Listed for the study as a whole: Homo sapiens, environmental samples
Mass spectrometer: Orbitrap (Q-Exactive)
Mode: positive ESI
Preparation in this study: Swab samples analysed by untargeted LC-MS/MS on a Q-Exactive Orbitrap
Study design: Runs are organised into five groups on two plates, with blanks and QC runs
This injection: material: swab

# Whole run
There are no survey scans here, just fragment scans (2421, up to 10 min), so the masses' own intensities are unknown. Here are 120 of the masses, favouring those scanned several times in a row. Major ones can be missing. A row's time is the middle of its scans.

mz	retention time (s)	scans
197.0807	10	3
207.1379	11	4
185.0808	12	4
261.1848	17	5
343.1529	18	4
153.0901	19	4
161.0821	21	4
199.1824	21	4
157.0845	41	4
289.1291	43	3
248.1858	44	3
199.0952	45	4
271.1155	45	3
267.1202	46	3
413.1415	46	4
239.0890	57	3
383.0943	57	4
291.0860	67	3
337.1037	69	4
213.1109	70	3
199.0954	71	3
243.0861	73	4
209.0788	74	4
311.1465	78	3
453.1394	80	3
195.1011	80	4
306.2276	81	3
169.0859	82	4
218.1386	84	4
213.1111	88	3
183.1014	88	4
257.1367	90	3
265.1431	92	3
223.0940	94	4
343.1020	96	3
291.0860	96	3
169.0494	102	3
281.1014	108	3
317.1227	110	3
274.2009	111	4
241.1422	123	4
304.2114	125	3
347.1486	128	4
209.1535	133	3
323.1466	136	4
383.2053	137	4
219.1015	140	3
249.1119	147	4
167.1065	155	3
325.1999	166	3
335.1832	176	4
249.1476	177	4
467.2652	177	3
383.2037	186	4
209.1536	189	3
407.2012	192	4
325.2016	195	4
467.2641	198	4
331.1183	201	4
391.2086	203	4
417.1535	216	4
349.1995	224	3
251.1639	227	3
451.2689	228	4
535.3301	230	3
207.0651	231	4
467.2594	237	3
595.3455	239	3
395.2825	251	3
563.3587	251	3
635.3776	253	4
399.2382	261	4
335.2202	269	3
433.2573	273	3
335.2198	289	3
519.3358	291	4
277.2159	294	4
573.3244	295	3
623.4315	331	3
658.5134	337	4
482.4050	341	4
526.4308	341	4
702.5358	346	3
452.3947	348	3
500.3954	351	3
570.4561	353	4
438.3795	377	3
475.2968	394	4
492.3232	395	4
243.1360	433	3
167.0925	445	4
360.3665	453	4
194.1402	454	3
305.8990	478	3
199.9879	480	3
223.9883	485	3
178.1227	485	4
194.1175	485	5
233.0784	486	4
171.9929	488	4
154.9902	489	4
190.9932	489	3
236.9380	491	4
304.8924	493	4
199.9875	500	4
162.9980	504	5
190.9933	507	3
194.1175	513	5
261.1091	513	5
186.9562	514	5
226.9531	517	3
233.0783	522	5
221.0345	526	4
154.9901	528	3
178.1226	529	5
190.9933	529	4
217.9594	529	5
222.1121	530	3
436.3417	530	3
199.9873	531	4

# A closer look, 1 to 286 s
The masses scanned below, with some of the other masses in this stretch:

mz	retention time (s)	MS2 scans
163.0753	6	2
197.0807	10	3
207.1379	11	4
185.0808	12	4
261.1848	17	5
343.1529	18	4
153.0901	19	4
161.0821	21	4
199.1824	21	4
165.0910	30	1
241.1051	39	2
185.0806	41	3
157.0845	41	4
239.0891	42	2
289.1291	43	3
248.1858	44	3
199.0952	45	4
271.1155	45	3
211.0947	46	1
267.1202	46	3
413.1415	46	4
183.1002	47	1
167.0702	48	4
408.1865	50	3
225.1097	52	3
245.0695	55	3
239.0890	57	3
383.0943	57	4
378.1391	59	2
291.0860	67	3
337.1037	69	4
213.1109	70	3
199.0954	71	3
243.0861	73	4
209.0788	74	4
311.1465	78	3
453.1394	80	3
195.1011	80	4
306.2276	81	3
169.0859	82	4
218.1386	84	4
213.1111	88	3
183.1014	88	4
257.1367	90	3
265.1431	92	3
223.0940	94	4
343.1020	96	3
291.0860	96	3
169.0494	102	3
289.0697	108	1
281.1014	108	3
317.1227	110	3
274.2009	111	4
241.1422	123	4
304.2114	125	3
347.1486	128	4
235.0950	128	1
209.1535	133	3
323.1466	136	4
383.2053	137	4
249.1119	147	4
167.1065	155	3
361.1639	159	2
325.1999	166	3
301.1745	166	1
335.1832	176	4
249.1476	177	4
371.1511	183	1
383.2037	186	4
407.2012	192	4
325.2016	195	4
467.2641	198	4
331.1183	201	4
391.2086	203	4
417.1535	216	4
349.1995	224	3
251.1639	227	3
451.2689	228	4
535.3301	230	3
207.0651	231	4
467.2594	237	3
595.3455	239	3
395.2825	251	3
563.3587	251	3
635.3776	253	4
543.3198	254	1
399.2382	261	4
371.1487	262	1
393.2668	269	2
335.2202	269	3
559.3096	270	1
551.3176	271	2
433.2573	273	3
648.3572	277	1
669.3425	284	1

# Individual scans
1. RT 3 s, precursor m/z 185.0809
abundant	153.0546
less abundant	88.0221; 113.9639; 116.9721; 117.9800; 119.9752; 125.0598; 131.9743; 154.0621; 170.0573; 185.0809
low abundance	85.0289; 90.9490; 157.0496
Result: Likely formula C9H12O4 ([M+H]+, ion C9H13O4+).
Structure candidates for C9H12O4 [M+H]+, most likely first:
3,4,5-Trimethoxyphenol, COc1cc(O)cc(OC)c1OC (0.11)
2,4,5-trimethoxyphenol, COc1cc(OC)c(OC)cc1O (0.06)
ubiquinol-0, COc1c(O)cc(C)c(O)c1OC (0.04)
something else (0.79)

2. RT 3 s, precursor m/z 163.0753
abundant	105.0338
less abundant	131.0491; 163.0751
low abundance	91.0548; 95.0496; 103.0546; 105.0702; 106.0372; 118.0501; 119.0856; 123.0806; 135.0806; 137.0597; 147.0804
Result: The ion is C10H11O2+.
Structure candidates for C10H10O2 [M+H]+, most likely first:
Allyl benzoate, C=CCOC(=O)c1ccccc1 (0.29)
Benzoylacetone, CC(=O)CC(=O)c1ccccc1 (0.05)
something else (0.66)

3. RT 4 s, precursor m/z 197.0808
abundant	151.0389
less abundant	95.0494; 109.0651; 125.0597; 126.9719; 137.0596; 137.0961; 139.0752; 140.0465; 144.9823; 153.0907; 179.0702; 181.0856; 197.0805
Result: Likely formula C10H12O4 ([M+H]+, ion C10H13O4+).
Structure candidates for C10H12O4 [M+H]+, most likely first:
Cantharidin, CC12C(=O)OC(=O)C1(C)C1CCC2O1 (0.06)
ethyl 2-hydroxy-5-methoxybenzoate, CCOC(=O)c1cc(OC)ccc1O (0.05)
something else (0.89)

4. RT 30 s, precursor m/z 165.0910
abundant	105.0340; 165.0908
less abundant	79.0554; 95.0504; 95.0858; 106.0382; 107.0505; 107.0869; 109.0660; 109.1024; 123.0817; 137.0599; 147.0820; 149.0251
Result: Precursor loses C2H4 to 137.0599. The ion is C10H13O2+. This ion alone may not settle the call.

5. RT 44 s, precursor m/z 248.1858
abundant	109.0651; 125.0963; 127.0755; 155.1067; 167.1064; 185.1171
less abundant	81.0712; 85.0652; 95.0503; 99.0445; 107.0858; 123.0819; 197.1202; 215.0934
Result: Likely formula C12H22O4 ([M+NH4]+, ion C12H26NO4+).

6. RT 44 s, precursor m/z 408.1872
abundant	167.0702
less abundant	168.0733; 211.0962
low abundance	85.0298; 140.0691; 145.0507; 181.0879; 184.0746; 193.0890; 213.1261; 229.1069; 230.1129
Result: Fragments: 229.1069 C11H17O5+, 211.0962 C11H15O4+, 167.0702 C9H11O3+. Tentatively COc1cc(CC(O)CO)cc(OC)c1OC1OC(CO)C(O)C(O)C1O or a related isomer (C17H26O10, [M+NH4]+).

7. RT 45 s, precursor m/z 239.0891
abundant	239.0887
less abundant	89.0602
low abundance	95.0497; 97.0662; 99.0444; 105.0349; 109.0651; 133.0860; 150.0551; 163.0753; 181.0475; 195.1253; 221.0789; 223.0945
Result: Precursor loses H2O to 221.0789. The ion is C10H16NaO5+. This scan alone may not settle the call.

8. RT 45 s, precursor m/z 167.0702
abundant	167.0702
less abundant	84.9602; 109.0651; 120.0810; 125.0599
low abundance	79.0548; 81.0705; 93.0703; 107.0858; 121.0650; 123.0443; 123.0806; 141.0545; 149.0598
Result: Precursor loses H2O to 149.0598, C2H2O to 125.0599, CH2O2 to 121.0650, C3H2O3 to 81.0705. By mass alone: 125.0599 C7H9O2+, 123.0443 C7H7O2+, 109.0651 C7H9O+, 107.0858 C8H11+, 81.0705 C6H9+.

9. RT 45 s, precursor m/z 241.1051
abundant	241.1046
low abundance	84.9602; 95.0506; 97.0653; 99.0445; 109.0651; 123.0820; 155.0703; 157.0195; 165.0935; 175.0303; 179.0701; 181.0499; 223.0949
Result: Precursor loses H2O to 223.0949. Tentative composition C10H18NaO5+. This ion alone may not settle the call.

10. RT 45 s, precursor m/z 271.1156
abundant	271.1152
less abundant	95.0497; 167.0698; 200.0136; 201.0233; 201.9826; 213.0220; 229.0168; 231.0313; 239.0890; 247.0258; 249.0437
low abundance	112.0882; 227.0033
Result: Precursor loses CH4O to 239.0890. By mass alone: 95.0497 C6H7O+.

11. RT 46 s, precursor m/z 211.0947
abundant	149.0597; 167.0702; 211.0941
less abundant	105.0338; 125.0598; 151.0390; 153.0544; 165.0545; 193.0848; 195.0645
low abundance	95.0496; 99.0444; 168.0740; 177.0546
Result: Precursor loses H2O to 193.0848. Tentative composition C9H16NaO4+. This scan alone may not settle the call.

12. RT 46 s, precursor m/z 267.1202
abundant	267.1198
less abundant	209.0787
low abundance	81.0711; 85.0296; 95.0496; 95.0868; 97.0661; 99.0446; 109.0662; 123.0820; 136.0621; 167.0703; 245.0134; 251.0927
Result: Tentative composition C12H20NaO5+. This scan alone may not settle the call.

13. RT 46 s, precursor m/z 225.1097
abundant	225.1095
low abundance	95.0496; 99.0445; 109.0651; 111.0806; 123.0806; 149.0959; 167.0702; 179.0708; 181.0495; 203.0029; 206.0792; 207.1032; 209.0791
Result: Assigned product ions: 209.0791 C9H14NaO4+, 111.0806 C7H11O+, 95.0496 C6H7O+. Likely formula C10H18O4 ([M+Na]+, ion C10H18NaO4+).

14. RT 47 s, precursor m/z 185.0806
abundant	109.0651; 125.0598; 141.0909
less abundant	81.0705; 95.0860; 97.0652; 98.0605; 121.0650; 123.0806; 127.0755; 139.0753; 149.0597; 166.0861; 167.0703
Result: Precursor loses CO2 to 141.0909, CH2O2 to 139.0753, C2H4O2 to 125.0598, CH2O2 + H2O to 121.0650. Likely formula C9H12O4 ([M+H]+, ion C9H13O4+).
Structure candidates for C9H12O4 [M+H]+, most likely first:
Vanylglycol, COc1cc(C(O)CO)ccc1O (0.15)
something else (0.85)

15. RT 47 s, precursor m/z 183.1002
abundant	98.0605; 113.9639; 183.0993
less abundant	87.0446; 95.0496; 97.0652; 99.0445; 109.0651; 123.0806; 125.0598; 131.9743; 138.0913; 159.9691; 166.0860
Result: By mass alone: 125.0598 C7H9O2+, 99.0445 C5H7O2+, 97.0652 C6H9O+, 95.0496 C6H7O+, 87.0446 C4H7O2+.

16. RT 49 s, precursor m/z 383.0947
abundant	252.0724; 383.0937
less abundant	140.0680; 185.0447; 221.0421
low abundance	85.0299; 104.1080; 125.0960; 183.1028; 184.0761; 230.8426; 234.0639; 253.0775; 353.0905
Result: Precursor loses C6H10O5 to 221.0421. The ion is C15H20NaO10+. This scan alone may not settle the call.

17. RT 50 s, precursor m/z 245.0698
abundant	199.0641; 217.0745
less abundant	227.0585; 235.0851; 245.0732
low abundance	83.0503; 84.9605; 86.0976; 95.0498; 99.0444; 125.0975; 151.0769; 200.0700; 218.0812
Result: Likely metal adduct ion. This scan alone may not settle the call.

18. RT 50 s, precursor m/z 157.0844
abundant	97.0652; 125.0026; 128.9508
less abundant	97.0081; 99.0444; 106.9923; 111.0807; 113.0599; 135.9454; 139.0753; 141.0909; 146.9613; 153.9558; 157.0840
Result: Precursor loses H2O to 139.0753. By mass alone: 113.0599 C6H9O2+, 111.0807 C7H11O+, 99.0444 C5H7O2+, 97.0652 C6H9O+.

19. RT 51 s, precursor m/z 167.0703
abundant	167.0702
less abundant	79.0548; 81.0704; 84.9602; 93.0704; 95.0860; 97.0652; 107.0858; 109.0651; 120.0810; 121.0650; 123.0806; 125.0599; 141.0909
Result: Precursor loses C2H2O to 125.0599, CH2O2 to 121.0650, C2H2O3 to 93.0704, C3H2O3 to 81.0704. By mass alone: 125.0599 C7H9O2+, 121.0650 C8H9O+, 109.0651 C7H9O+, 107.0858 C8H11+, 81.0704 C6H9+.

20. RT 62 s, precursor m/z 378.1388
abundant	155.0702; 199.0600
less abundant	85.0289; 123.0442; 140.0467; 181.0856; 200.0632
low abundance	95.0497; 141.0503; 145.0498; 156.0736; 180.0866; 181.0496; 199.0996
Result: Peaks explained: 199.0600 C9H11O5+, 181.0856 C10H13O3+, 155.0702 C8H11O3+. Glucosyringic acid, COc1cc(C(=O)O)cc(OC)c1OC1OC(CO)C(O)C(O)C1O or a close isomer (C15H20O10, [M+NH4]+). Likely class: Tannins.
Structure candidates for C15H20O10 [M+NH4]+, most likely first:
Glucosyringic acid, COc1cc(C(=O)O)cc(OC)c1OC1OC(CO)C(O)C(O)C1O (0.40)
Benzoic acid + 1O, 2MeO, O-Hex, COc1cc(C(=O)OC2OC(CO)C(O)C(O)C2O)cc(OC)c1O (0.12)
something else (0.48)

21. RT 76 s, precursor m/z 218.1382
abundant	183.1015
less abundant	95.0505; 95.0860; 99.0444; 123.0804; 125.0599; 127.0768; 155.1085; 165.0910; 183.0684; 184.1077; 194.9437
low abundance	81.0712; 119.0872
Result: Precursor loses H2O + NH3 to 183.1015. Likely formula C10H16O4 ([M+NH4]+, ion C10H20NO4+). This scan alone may not settle the call.

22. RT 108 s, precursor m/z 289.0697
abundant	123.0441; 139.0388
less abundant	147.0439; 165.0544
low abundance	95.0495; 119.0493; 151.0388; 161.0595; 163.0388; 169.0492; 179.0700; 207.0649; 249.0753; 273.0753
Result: Likely formula C15H12O6 ([M+H]+, ion C15H13O6+). Likely class: Flavonoids.
Structure candidates, most likely first:
O=C1C=CC(C2Oc3cc(O)cc(O)c3CC2O)=CC1=O as [M+H]+ (0.18)
Epigallocatechin, Oc1cc(O)c2c(c1)OC(c1cc(O)c(O)c(O)c1)C(O)C2 as [M+H-H2O]+ (0.05)
Oc1ccc2c(c1)OC1c3c(O)cc(O)cc3OC2C1O as [M+H]+ (0.03)
something else (0.74)

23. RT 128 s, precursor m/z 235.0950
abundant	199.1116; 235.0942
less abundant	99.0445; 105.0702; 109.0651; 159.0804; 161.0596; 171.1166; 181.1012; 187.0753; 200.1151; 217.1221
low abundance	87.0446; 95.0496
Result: The ion is C11H16NaO4+. This ion alone may not settle the call. Some main peaks are unassigned, so the spectrum may be mixed.

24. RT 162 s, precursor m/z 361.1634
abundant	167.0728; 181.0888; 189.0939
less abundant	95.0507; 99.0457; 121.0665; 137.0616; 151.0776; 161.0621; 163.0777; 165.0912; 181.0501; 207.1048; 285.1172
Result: Tentative composition C20H25O6+. This scan alone may not settle the call. Some main peaks are unassigned, so the spectrum may be mixed.

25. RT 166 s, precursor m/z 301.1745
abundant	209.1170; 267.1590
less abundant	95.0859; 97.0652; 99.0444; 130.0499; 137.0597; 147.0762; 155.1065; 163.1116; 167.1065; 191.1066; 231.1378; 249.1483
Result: By mass alone: 147.0762 C5H11N2O3+, 130.0499 C5H8NO3+, 99.0444 C5H7O2+, 97.0652 C6H9O+, 95.0859 C7H11+.

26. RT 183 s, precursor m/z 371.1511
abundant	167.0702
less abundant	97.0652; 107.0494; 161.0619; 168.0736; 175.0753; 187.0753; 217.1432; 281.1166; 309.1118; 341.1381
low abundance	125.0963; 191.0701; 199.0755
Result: By mass alone: 107.0494 C7H7O+, 97.0652 C6H9O+.

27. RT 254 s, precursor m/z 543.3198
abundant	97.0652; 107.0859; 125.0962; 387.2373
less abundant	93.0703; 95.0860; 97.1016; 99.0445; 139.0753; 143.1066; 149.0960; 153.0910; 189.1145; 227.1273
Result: By mass alone: 107.0859 C8H11+, 99.0445 C5H7O2+, 97.1016 C7H13+, 97.0652 C6H9O+, 93.0703 C7H9+. Ranked ion formulas (unconfirmed): C27H48N2O7P+, score 0.25.

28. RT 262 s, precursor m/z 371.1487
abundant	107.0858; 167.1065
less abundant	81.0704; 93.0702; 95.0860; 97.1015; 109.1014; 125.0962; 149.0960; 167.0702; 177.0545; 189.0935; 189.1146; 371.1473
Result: Tentative composition C21H23O6+. This scan alone may not settle the call.

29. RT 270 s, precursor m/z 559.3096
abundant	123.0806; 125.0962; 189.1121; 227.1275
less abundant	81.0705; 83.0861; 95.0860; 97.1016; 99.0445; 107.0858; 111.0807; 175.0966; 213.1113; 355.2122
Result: By mass alone: 111.0807 C7H11O+, 107.0858 C8H11+, 97.1016 C7H13+, 95.0860 C7H11+, 81.0705 C6H9+. Ranked ion formulas (unconfirmed): C27H44N4NaO7+, score 0.12; C26H48NaO11+, score 0.09; C32H47O6S+, score 0.08.

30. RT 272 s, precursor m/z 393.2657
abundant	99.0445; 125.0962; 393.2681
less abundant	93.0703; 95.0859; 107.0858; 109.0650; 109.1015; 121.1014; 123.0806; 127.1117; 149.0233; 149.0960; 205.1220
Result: By mass alone: 109.1015 C8H13+, 109.0650 C7H9O+, 107.0858 C8H11+, 99.0445 C5H7O2+, 93.0703 C7H9+. Ranked ion formulas (unconfirmed): C20H41O5S+, score 0.75. If right, neutral C20H40O5S, [M+H]+.

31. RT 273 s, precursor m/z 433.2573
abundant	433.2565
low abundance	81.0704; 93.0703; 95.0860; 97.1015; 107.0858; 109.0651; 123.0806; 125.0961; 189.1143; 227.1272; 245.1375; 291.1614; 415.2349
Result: Tentative composition C23H38NaO6+. This ion alone may not settle the call.

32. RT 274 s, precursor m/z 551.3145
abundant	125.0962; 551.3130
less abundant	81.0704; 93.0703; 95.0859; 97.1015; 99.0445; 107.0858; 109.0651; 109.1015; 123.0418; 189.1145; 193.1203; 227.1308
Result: By mass alone: 109.1015 C8H13+, 107.0858 C8H11+, 99.0445 C5H7O2+, 97.1015 C7H13+, 95.0859 C7H11+.

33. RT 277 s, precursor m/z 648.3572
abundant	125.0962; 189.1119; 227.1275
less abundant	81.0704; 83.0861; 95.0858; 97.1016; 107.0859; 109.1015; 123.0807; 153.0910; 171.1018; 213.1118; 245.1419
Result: By mass alone: 109.1015 C8H13+, 107.0859 C8H11+, 97.1016 C7H13+, 95.0858 C7H11+, 83.0861 C6H11+. Ranked ion formulas (unconfirmed): C31H54NO13+, score 0.49.

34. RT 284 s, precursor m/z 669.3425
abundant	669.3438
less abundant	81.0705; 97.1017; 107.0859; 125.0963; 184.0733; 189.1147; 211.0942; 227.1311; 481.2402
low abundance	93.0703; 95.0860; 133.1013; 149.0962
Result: By mass alone: 107.0859 C8H11+, 97.1017 C7H13+, 95.0860 C7H11+, 93.0703 C7H9+, 81.0705 C6H9+.

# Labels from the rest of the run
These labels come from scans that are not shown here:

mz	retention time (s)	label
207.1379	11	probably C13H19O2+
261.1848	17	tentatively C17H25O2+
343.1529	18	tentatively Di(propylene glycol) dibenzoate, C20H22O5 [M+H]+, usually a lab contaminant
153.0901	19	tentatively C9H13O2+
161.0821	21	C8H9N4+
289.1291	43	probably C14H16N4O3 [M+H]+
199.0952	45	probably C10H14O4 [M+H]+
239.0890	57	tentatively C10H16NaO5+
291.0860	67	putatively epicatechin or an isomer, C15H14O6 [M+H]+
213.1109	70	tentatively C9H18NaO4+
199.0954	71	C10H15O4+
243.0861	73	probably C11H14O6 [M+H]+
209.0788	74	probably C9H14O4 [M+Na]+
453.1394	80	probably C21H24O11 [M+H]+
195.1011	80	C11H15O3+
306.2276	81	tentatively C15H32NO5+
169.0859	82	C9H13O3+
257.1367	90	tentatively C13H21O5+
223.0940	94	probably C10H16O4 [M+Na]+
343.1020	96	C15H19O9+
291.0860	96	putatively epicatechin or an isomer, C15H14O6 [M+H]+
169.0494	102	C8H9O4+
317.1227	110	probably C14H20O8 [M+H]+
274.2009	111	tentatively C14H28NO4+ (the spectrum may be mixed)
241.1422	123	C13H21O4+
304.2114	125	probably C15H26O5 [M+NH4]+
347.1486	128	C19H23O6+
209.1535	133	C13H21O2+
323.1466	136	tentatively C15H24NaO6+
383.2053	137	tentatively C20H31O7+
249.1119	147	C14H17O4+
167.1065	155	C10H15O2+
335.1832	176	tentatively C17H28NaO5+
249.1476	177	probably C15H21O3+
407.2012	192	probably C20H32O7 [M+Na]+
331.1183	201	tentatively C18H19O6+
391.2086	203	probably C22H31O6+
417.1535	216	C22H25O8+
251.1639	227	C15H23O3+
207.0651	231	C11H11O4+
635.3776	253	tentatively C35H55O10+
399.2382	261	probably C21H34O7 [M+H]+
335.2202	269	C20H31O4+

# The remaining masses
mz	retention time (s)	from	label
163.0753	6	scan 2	C10H11O2+
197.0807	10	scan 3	probably C10H12O4 [M+H]+
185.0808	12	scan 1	probably C9H12O4 [M+H]+
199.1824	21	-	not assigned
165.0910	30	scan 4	probably C10H13O2+
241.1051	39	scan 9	tentatively C10H18NaO5+
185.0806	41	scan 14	probably C9H12O4 [M+H]+
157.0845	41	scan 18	not assigned
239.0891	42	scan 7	probably C10H16NaO5+
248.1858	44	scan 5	probably C12H22O4 [M+NH4]+
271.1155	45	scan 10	not assigned
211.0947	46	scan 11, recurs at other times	tentatively C9H16NaO4+ (perhaps background, or a peak's tail)
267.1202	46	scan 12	tentatively C12H20NaO5+
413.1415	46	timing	probably [M+Na]+ of the molecule that gives 408.1865 (tentatively COc1cc(CC(O)CO)cc(OC)c1OC1OC(CO)C(O)C(O)C1O or an isomer)
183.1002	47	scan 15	not assigned
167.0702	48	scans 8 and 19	not assigned
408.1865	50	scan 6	tentatively COc1cc(CC(O)CO)cc(OC)c1OC1OC(CO)C(O)C(O)C1O or an isomer, C17H26O10 [M+NH4]+
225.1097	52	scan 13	probably C10H18O4 [M+Na]+
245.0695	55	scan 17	probably a metal adduct ion
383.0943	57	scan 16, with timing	probably [M+Na]+ of the molecule that gives 378.1391 (Glucosyringic acid or an isomer)
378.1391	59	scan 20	Glucosyringic acid or an isomer, C15H20O10 [M+NH4]+
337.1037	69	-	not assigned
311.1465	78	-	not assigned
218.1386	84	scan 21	probably C10H16O4 [M+NH4]+
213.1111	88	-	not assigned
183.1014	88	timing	probably [M+H-H2O]+ of the molecule that gives 218.1386 (C10H16O4)
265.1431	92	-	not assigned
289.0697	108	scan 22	probably C15H12O6 [M+H]+
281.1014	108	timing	probably [M+H-2H2O]+ of the molecule that gives 317.1227 (C14H20O8)
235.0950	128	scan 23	probably C11H16NaO4+ (the spectrum may be mixed)
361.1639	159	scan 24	tentatively C20H25O6+ (the spectrum may be mixed)
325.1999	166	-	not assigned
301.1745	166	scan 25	not assigned
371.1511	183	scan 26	not assigned
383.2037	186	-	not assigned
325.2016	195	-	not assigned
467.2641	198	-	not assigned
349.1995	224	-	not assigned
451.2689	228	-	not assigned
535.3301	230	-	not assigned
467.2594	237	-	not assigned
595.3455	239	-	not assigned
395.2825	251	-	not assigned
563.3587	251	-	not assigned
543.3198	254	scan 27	not assigned
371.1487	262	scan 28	tentatively C21H23O6+
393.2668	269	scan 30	not assigned
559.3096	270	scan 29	not assigned
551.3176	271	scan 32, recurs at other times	not assigned (perhaps background, or a peak's tail)
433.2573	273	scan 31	tentatively C23H38NaO6+
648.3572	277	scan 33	not assigned
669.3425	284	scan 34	not assigned

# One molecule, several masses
- At 50 s, 2 masses probably come from one molecule, tentatively COc1cc(CC(O)CO)cc(OC)c1OC1OC(CO)C(O)C(O)C1O or an isomer (C17H26O10): 408.1865 [M+NH4]+ and 413.1415 [M+Na]+.
- At 59 s, 2 masses probably come from one molecule, Glucosyringic acid or an isomer (C15H20O10): 378.1391 [M+NH4]+ and 383.0943 [M+Na]+.
- At 84 s, 2 masses probably come from one molecule, C10H16O4: 218.1386 [M+NH4]+ and 183.1014 [M+H-H2O]+.
- At 110 s, 2 masses probably come from one molecule, C14H20O8: 317.1227 [M+H]+ and 281.1014 [M+H-2H2O]+.